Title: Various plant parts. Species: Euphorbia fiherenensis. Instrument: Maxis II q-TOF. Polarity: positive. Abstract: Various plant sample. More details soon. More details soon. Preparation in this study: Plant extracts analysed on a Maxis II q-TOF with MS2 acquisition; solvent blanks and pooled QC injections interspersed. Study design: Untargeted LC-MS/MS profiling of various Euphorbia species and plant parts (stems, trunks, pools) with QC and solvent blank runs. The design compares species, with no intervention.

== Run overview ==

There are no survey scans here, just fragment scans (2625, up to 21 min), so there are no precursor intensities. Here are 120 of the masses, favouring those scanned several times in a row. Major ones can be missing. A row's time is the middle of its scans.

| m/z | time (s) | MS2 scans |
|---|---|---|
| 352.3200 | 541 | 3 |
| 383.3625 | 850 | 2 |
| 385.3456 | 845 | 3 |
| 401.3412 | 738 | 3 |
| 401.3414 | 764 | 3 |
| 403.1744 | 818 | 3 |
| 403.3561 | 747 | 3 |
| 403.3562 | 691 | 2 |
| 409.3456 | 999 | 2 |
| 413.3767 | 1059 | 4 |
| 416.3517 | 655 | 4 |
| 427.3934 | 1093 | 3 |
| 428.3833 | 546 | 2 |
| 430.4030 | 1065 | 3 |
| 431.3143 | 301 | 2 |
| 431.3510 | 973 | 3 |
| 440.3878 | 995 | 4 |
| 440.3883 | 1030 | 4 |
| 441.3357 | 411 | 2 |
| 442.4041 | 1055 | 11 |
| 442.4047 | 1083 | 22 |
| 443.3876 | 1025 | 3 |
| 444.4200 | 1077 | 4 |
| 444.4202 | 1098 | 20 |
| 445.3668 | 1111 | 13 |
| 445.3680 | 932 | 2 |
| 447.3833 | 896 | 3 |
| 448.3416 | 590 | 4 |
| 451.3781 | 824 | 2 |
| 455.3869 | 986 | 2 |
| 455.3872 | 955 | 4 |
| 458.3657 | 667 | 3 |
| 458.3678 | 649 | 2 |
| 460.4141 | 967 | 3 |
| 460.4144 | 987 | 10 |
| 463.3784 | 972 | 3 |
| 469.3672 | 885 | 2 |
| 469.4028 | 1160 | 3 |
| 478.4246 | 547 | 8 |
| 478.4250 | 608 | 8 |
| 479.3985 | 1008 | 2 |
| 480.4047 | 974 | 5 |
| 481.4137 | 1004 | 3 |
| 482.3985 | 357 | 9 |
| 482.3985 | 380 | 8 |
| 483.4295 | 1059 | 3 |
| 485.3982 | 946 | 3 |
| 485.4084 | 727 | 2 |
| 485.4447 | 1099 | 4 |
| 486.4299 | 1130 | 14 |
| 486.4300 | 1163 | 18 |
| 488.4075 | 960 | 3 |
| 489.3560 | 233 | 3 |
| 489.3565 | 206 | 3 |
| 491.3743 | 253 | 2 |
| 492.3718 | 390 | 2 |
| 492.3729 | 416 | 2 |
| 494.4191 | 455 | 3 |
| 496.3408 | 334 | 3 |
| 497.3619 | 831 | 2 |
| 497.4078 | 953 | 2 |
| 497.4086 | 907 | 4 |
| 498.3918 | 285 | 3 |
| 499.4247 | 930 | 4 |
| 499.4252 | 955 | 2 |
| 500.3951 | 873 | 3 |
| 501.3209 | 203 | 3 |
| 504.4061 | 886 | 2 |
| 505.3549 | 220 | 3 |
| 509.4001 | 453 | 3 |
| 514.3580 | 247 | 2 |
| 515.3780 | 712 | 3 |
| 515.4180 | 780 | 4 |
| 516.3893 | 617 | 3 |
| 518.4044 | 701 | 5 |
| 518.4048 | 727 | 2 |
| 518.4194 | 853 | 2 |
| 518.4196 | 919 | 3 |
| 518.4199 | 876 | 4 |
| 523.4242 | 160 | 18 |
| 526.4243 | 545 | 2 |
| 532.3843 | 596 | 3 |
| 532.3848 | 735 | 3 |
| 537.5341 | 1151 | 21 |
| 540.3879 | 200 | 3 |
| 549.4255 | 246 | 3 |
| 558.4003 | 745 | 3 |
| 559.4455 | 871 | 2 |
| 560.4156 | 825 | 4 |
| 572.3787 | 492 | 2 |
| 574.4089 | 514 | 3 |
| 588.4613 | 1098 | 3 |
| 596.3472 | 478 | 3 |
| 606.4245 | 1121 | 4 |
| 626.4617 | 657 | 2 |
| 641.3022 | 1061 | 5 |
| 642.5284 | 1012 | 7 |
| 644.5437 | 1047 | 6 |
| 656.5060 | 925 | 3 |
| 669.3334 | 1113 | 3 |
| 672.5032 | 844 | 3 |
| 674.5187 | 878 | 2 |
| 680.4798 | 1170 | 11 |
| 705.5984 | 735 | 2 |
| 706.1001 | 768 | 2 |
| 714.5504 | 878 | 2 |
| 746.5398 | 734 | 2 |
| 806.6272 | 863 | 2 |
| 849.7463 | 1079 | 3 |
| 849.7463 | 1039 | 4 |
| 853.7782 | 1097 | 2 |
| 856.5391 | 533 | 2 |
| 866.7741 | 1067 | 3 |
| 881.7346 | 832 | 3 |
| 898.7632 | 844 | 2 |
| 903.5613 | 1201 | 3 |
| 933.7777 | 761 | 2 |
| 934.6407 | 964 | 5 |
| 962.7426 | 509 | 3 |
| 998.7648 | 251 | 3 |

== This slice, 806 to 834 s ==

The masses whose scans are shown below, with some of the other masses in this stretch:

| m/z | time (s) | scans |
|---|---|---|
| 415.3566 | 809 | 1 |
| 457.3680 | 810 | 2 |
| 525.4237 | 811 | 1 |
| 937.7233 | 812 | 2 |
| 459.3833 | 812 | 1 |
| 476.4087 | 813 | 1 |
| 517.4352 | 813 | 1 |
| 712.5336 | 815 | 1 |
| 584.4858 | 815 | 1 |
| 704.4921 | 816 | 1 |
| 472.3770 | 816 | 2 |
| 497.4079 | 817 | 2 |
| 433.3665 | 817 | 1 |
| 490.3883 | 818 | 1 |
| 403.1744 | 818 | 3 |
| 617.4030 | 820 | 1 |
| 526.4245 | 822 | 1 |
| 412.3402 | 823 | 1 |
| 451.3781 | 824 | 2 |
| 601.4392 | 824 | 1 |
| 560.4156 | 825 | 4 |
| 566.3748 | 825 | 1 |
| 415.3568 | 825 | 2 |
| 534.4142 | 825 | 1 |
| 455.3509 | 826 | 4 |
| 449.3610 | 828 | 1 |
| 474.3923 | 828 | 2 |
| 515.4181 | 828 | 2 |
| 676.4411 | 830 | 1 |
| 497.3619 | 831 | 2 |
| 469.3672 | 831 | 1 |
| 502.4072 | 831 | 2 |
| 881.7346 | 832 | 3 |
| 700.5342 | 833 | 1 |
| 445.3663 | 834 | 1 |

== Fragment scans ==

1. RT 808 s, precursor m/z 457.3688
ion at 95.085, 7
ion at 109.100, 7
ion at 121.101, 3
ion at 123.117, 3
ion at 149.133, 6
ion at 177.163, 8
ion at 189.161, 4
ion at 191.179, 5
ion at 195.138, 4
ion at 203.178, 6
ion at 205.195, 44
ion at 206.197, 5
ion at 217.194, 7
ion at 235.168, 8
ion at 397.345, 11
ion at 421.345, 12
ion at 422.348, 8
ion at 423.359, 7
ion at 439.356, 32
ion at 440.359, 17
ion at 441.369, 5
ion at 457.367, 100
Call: Ion formula C30H49O3+; adduct and structure open. This scan alone may not settle the call.
Peak formulas, by exact mass: 95.085 = C7H11+ | 109.100 = C8H13+ | 195.138 = C12H19O2+ | 205.195 = C15H25+ | 217.194 = C16H25+ | 235.168 = C15H23O2+ | 397.345 = C28H45O+ (C2H4O2 lost) | 421.345 = C30H45O+ (2 H2O lost) | 439.356 = C30H47O2+ (H2O lost) | 457.367 = C30H49O3+ precursor

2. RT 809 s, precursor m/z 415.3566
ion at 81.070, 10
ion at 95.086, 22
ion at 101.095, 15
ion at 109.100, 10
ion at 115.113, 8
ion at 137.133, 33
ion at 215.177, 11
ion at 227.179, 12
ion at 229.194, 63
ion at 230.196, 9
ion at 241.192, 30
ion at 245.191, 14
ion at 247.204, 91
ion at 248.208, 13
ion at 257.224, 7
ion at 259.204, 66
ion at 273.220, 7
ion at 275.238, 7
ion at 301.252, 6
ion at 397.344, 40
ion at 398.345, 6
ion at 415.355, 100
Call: Ion formula C28H47O2+; adduct and structure open.
Peak formulas, by exact mass: 81.070 = C6H9+ | 95.086 = C7H11+ | 101.095 = C6H13O+ | 109.100 = C8H13+ | 115.113 = C7H15O+ | 137.133 = C10H17+ | 215.177 = C16H23+ | 227.179 = C17H23+ | 229.194 = C17H25+ | 241.192 = C18H25+ | 245.191 = C17H25O+ | 247.204 = C17H27O+ | 257.224 = C19H29+ | 259.204 = C18H27O+ | 273.220 = C19H29O+ | 275.238 = C19H31O+ | 301.252 = C21H33O+ | 397.344 = C28H45O+ (H2O lost) | 415.355 = C28H47O2+ precursor

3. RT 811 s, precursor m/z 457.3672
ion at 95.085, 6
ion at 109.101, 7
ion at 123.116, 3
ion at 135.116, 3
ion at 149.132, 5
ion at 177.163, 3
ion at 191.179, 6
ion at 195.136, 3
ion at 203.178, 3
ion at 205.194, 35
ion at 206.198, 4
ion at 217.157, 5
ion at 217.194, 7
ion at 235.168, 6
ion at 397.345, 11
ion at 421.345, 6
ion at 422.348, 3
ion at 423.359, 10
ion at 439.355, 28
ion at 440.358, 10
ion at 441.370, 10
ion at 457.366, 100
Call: Ion formula C30H49O3+; adduct and structure open. This scan alone may not settle the call.
Peak formulas, by exact mass: 95.085 = C7H11+ | 109.101 = C8H13+ | 195.136 = C12H19O2+ | 205.194 = C15H25+ | 217.157 = C15H21O+ | 217.194 = C16H25+ | 235.168 = C15H23O2+ | 397.345 = C28H45O+ (C2H4O2 lost) | 421.345 = C30H45O+ (2 H2O lost) | 439.355 = C30H47O2+ (H2O lost) | 457.366 = C30H49O3+ precursor

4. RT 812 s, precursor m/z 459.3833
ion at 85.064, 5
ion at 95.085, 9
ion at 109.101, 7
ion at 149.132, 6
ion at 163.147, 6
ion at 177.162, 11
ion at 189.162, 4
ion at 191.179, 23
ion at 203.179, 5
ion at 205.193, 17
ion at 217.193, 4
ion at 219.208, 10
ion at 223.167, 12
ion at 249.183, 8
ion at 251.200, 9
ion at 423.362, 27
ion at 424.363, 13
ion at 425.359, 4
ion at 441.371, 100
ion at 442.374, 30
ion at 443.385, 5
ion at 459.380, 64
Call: C30H51O3+; most likely C30H50O3 as [M+H]+. No structure assigned.
Peak formulas, by exact mass: 85.064 = C5H9O+ | 95.085 = C7H11+ | 109.101 = C8H13+ | 205.193 = C15H25+ | 217.193 = C16H25+ | 219.208 = C16H27+ | 223.167 = C14H23O2+ | 249.183 = C16H25O2+ | 251.200 = C16H27O2+ | 423.362 = C30H47O+ (2 H2O lost) | 441.371 = C30H49O2+ (H2O lost) | 459.380 = C30H51O3+ precursor

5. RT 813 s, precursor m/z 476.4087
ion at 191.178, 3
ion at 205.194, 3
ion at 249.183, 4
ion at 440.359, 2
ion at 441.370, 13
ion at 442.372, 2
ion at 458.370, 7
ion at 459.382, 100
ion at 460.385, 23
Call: Ion formula C30H54NO3+; adduct and structure open.
Peak formulas, by exact mass: 441.370 = C30H49O2+ (H2O + NH3 lost) | 459.382 = C30H51O3+ (NH3 lost)

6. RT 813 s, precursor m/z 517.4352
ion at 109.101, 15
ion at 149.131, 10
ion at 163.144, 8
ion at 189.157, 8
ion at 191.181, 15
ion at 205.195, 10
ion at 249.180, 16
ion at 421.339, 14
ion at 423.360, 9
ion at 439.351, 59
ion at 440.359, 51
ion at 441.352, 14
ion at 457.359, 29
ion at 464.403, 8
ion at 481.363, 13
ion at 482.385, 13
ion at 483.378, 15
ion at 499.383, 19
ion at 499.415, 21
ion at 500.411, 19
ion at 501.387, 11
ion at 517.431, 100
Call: Ion formula C32H57N2O3+; adduct and structure open. This ion alone may not settle the call.
Peak formulas, by exact mass: 109.101 = C8H13+ | 205.195 = C15H25+ | 421.339 = C25H45N2O3+ (C7H12 lost) | 439.351 = C30H47O2+ | 500.411 = C32H54NO3+ (NH3 lost) | 517.431 = C32H57N2O3+ precursor

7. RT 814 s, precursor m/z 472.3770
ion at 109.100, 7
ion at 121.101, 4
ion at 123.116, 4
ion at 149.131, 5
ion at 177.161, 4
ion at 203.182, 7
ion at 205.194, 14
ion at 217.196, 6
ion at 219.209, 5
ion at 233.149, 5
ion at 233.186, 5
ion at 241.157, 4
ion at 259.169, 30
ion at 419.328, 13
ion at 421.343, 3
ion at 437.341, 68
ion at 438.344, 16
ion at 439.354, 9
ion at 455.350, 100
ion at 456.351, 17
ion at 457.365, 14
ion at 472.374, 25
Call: C30H50NO3+; most likely C30H46O3 as [M+NH4]+. No structure assigned.
Peak formulas, by exact mass: 109.100 = C8H13+ | 205.194 = C15H25+ | 217.196 = C16H25+ | 219.209 = C16H27+ | 241.157 = C17H21O+ | 259.169 = C17H23O2+ | 419.328 = C30H43O+ (2 H2O + NH3 lost) | 437.341 = C30H45O2+ (H2O + NH3 lost) | 455.350 = C30H47O3+ (NH3 lost) | 472.374 = C30H50NO3+ precursor

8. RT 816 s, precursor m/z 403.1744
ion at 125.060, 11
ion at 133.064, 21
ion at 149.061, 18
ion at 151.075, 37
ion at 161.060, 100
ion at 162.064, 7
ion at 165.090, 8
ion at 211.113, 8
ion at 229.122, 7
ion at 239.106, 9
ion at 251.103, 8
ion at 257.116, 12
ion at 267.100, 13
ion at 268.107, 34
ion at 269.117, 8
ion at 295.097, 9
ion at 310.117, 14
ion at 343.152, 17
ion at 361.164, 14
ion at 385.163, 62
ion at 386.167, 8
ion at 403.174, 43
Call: C22H27O7+; most likely C22H26O7 as [M+H]+. No structure assigned.
Peak formulas, by exact mass: 125.060 = C7H9O2+ | 133.064 = C9H9O+ | 149.061 = C9H9O2+ | 151.075 = C9H11O2+ | 161.060 = C10H9O2+ | 165.090 = C10H13O2+ | 211.113 = C15H15O+ | 229.122 = C15H17O2+ | 239.106 = C16H15O2+ | 251.103 = C17H15O2+ | 257.116 = C16H17O3+ | 267.100 = C17H15O3+ | 269.117 = C17H17O3+ | 343.152 = C20H23O5+ (C2H4O2 lost) | 361.164 = C20H25O6+ (C2H2O lost) | 385.163 = C22H25O6+ (H2O lost) | 403.174 = C22H27O7+ precursor

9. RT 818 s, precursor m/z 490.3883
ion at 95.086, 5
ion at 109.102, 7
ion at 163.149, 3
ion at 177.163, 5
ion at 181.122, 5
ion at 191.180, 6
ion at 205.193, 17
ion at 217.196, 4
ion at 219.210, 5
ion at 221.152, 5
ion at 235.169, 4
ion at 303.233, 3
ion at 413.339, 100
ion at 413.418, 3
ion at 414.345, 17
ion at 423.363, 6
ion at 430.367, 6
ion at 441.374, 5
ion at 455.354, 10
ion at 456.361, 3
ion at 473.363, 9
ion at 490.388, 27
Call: Ion formula C30H52NO4+; adduct and structure open. This scan alone may not settle the call.
Ranked candidates for C30H48O4 [M+NH4]+: 0.07 Maslinic acid, CC1(C)CCC2(C(=O)O)CCC3(C)C(=CCC4C5(C)CC(O)C(O)C(C)(C)C5CCC43C)C2C1 | 0.04 Ganodermanontriol, CC(CCC(O)C(C)(O)CO)C1CCC2(C)C3=CCC4C(C)(C)C(=O)CCC4(C)C3=CCC12C | 0.89 something else
Peak formulas, by exact mass: 95.086 = C7H11+ | 109.102 = C8H13+ | 181.122 = C11H17O2+ | 205.193 = C15H25+ | 217.196 = C16H25+ | 219.210 = C16H27+ | 221.152 = C14H21O2+ | 235.169 = C15H23O2+ | 413.339 = C28H45O2+ (C2H7NO2 lost) | 430.367 = C28H48NO2+ (C2H4O2 lost) | 455.354 = C30H47O3+ (H2O + NH3 lost) | 473.363 = C30H49O4+ (NH3 lost) | 490.388 = C30H52NO4+ precursor

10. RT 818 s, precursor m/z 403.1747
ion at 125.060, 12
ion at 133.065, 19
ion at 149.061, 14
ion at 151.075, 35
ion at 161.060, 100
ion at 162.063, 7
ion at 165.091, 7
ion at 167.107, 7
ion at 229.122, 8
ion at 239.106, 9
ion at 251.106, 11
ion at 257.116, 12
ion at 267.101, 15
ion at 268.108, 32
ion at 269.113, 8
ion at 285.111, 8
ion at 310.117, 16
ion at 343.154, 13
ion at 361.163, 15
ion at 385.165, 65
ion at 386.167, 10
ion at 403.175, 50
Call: C22H27O7+; most likely C22H26O7 as [M+H]+. No structure assigned.
Peak formulas, by exact mass: 125.060 = C7H9O2+ | 133.065 = C9H9O+ | 149.061 = C9H9O2+ | 151.075 = C9H11O2+ | 161.060 = C10H9O2+ | 165.091 = C10H13O2+ | 167.107 = C10H15O2+ | 229.122 = C15H17O2+ | 239.106 = C16H15O2+ | 251.106 = C17H15O2+ | 257.116 = C16H17O3+ | 267.101 = C17H15O3+ | 285.111 = C17H17O4+ | 343.154 = C20H23O5+ (C2H4O2 lost) | 361.163 = C20H25O6+ (C2H2O lost) | 385.165 = C22H25O6+ (H2O lost) | 403.175 = C22H27O7+ precursor

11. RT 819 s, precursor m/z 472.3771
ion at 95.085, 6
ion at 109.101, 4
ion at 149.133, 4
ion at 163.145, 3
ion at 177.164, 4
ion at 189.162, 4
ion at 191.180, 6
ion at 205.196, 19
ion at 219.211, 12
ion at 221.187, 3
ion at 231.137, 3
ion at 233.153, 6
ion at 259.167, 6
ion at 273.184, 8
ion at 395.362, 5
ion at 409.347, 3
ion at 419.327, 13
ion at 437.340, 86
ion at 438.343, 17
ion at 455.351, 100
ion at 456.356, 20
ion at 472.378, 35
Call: C30H50NO3+; most likely C30H46O3 as [M+NH4]+. No structure assigned.
Peak formulas, by exact mass: 95.085 = C7H11+ | 109.101 = C8H13+ | 205.196 = C15H25+ | 219.211 = C16H27+ | 233.153 = C15H21O2+ | 259.167 = C17H23O2+ | 273.184 = C18H25O2+ | 395.362 = C29H47+ (CH3NO3 lost) | 419.327 = C30H43O+ (2 H2O + NH3 lost) | 437.340 = C30H45O2+ (H2O + NH3 lost) | 455.351 = C30H47O3+ (NH3 lost) | 472.378 = C30H50NO3+ precursor

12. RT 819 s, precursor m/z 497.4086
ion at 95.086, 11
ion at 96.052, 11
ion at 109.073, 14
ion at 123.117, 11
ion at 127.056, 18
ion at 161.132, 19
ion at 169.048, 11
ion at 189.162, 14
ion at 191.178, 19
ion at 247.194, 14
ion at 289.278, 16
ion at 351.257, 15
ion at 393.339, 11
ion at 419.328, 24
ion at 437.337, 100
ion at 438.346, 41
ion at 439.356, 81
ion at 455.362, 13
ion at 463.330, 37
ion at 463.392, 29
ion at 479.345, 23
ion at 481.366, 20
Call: Ion formula probably C32H53N2O2+. This ion alone may not settle the call.
Peak formulas, by exact mass: 95.086 = C7H11+ | 419.328 = C30H43O+ | 437.337 = C30H45O2+ (C2H8N2 lost) | 439.356 = C30H47O2+ (C2H6N2 lost) | 455.362 = C29H47N2O2+ (C3H6 lost)

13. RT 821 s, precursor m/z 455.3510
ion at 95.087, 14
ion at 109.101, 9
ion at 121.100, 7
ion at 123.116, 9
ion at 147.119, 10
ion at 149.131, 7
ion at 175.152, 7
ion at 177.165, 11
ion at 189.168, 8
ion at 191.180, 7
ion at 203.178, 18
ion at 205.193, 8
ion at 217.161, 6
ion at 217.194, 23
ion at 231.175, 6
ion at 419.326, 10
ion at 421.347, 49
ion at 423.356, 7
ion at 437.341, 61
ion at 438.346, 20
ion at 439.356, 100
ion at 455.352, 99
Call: Ion formula C30H47O3+; adduct and structure open.

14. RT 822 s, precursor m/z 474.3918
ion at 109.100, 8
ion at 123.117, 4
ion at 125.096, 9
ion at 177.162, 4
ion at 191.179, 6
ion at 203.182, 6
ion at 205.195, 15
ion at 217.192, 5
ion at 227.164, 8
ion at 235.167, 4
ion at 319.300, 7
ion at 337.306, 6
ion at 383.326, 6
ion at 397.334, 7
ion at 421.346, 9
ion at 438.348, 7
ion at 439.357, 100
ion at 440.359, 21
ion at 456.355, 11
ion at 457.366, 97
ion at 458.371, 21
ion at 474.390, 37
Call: C30H52NO3+; most likely C30H48O3 as [M+NH4]+. No structure assigned.
Peak formulas, by exact mass: 109.100 = C8H13+ | 125.096 = C8H13O+ | 205.195 = C15H25+ | 227.164 = C13H23O3+ | 235.167 = C15H23O2+ | 319.300 = C22H39O+ | 337.306 = C22H41O2+ | 383.326 = C27H43O+ (C3H9NO2 lost) | 421.346 = C30H45O+ (2 H2O + NH3 lost) | 439.357 = C30H47O2+ (H2O + NH3 lost) | 457.366 = C30H49O3+ (NH3 lost) | 474.390 = C30H52NO3+ precursor

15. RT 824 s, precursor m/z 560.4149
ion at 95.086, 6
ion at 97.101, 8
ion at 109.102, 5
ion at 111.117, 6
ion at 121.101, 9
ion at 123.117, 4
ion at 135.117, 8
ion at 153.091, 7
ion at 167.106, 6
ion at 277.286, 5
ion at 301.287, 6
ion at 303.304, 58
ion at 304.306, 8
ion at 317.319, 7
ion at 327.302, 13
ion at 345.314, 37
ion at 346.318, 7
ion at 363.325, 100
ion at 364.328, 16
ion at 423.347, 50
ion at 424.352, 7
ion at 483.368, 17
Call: Small ions: 111.117 C8H15+, 97.101 C7H13+, 95.086 C7H11+.

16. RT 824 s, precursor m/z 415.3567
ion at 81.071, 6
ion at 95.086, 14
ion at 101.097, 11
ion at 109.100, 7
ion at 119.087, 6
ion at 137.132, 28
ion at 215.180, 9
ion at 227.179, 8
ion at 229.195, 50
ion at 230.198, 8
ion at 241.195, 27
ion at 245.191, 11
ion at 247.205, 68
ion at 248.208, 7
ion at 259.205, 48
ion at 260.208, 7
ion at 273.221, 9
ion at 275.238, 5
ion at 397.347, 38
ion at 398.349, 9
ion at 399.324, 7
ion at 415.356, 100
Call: Ion formula C28H47O2+; adduct and structure open.
Peak formulas, by exact mass: 81.071 = C6H9+ | 95.086 = C7H11+ | 101.097 = C6H13O+ | 109.100 = C8H13+ | 119.087 = C9H11+ | 137.132 = C10H17+ | 215.180 = C16H23+ | 227.179 = C17H23+ | 229.195 = C17H25+ | 241.195 = C18H25+ | 245.191 = C17H25O+ | 247.205 = C17H27O+ | 259.205 = C18H27O+ | 273.221 = C19H29O+ | 275.238 = C19H31O+ | 397.347 = C28H45O+ (H2O lost) | 399.324 = C27H43O2+ (CH4 lost) | 415.356 = C28H47O2+ precursor

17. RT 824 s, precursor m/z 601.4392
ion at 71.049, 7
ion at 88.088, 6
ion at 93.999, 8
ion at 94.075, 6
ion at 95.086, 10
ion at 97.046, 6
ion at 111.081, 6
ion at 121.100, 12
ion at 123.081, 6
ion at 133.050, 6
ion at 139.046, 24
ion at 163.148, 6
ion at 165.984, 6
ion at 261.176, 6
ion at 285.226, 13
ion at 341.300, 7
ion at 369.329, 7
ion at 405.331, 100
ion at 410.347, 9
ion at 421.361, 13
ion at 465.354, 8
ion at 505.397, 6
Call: Small ions: 95.086 C7H11+, 88.088 C3H10N3+.

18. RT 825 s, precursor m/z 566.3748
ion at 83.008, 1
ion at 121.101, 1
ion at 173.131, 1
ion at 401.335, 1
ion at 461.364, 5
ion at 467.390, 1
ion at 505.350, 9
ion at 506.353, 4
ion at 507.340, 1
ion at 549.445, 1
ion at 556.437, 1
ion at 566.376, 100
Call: Ion formula probably C33H53NNaO5+. This ion alone may not settle the call.
Peak formulas, by exact mass: 83.008 = C2H4NaO2+ | 401.335 = C25H46NaO2+ | 507.340 = C31H48NaO4+ (C2H5NO lost) | 566.376 = C33H53NNaO5+ precursor

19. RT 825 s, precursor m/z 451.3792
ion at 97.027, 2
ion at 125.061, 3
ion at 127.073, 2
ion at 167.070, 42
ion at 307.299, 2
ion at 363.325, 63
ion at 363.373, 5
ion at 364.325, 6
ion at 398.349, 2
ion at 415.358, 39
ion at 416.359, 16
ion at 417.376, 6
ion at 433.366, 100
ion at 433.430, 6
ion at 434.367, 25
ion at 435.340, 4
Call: C28H51O4+; most likely C28H50O4 as [M+H]+. No structure assigned.
Peak formulas, by exact mass: 167.070 = C9H11O3+ | 363.325 = C24H43O2+ (C4H8O2 lost) | 415.358 = C28H47O2+ (2 H2O lost) | 433.366 = C28H49O3+ (H2O lost)

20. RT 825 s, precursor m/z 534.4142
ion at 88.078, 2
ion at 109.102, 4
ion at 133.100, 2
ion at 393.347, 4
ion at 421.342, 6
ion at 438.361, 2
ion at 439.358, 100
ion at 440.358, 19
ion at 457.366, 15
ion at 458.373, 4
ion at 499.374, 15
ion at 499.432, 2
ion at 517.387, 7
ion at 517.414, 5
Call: Ion formula probably C32H56NO5+.
Peak formulas, by exact mass: 421.342 = C30H45O+ | 439.358 = C30H47O2+ | 457.366 = C30H49O3+ (C2H7NO2 lost) | 499.374 = C32H51O4+ (H2O + NH3 lost) | 517.387 = C32H53O5+ (NH3 lost)

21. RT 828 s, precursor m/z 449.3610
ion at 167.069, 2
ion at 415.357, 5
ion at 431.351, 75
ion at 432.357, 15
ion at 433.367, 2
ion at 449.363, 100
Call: Candidate ion formulas, none certain: C28H49O4+ 0.79; C26H50NaO4+ 0.12. Top candidate: [M+H]+ of C28H48O4. Mass differences fit H2O to 431.351.

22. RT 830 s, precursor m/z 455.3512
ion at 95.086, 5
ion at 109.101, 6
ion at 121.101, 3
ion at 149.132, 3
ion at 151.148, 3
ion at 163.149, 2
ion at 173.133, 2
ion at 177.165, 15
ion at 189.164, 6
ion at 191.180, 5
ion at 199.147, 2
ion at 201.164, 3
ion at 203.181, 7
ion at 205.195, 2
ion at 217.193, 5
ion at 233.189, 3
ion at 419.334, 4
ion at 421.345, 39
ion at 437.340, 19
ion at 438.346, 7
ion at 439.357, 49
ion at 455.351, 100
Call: Ion formula C30H47O3+; adduct and structure open.

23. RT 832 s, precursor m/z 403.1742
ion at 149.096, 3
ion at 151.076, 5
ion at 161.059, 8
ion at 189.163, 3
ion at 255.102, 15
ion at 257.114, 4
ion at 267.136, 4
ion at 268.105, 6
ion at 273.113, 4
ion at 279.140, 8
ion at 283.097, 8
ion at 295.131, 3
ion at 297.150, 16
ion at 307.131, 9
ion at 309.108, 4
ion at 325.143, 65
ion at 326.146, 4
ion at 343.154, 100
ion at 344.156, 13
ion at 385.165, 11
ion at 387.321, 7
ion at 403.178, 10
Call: C22H27O7+; most likely C22H26O7 as [M+H]+. No structure assigned.
Peak formulas, by exact mass: 151.076 = C9H11O2+ | 161.059 = C10H9O2+ | 255.102 = C16H15O3+ | 267.136 = C18H19O2+ | 283.097 = C17H15O4+ | 297.150 = C19H21O3+ | 307.131 = C20H19O3+ | 325.143 = C20H21O4+ (C2H6O3 lost) | 343.154 = C20H23O5+ (C2H4O2 lost) | 385.165 = C22H25O6+ (H2O lost) | 403.178 = C22H27O7+ precursor

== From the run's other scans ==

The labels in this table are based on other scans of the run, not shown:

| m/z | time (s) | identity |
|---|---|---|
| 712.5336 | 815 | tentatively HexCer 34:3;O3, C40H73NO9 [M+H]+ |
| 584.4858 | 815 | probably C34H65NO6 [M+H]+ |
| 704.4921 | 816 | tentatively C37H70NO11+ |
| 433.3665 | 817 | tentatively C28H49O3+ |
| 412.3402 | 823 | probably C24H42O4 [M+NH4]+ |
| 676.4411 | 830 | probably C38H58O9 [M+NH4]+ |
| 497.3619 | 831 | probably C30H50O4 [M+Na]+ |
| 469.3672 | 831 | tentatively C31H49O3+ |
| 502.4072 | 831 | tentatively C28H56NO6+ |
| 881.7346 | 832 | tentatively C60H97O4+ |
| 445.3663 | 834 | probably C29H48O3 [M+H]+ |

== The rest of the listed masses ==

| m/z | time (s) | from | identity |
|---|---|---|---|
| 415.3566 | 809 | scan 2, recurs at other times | C28H47O2+ (perhaps background, or a peak's tail) |
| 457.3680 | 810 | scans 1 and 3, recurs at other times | probably C30H49O3+ (perhaps background, or a peak's tail) |
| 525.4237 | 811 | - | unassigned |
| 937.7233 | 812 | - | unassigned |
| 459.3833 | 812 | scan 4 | probably C30H50O3 [M+H]+ |
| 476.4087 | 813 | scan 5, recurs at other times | C30H54NO3+ (perhaps background, or a peak's tail) |
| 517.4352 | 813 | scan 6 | probably C32H57N2O3+ |
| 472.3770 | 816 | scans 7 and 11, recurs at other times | probably C30H46O3 [M+NH4]+ (perhaps background, or a peak's tail) |
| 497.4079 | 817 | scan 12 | tentatively C32H53N2O2+ |
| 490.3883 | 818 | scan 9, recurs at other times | probably C30H52NO4+ (perhaps background, or a peak's tail) |
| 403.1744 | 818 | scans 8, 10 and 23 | probably C22H26O7 [M+H]+ |
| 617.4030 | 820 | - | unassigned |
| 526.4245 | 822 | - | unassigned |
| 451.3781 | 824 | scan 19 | probably C28H50O4 [M+H]+ |
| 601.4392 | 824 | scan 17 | unassigned |
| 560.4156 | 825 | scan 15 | unassigned |
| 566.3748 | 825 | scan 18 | tentatively C33H53NNaO5+ |
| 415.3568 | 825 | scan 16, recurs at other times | C28H47O2+ (perhaps background, or a peak's tail) |
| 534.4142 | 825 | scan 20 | tentatively C32H56NO5+ |
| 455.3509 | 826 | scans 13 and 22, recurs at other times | probably C30H47O3+ (perhaps background, or a peak's tail) |
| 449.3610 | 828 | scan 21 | unassigned |
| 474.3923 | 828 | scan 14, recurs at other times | probably C30H48O3 [M+NH4]+ (perhaps background, or a peak's tail) |
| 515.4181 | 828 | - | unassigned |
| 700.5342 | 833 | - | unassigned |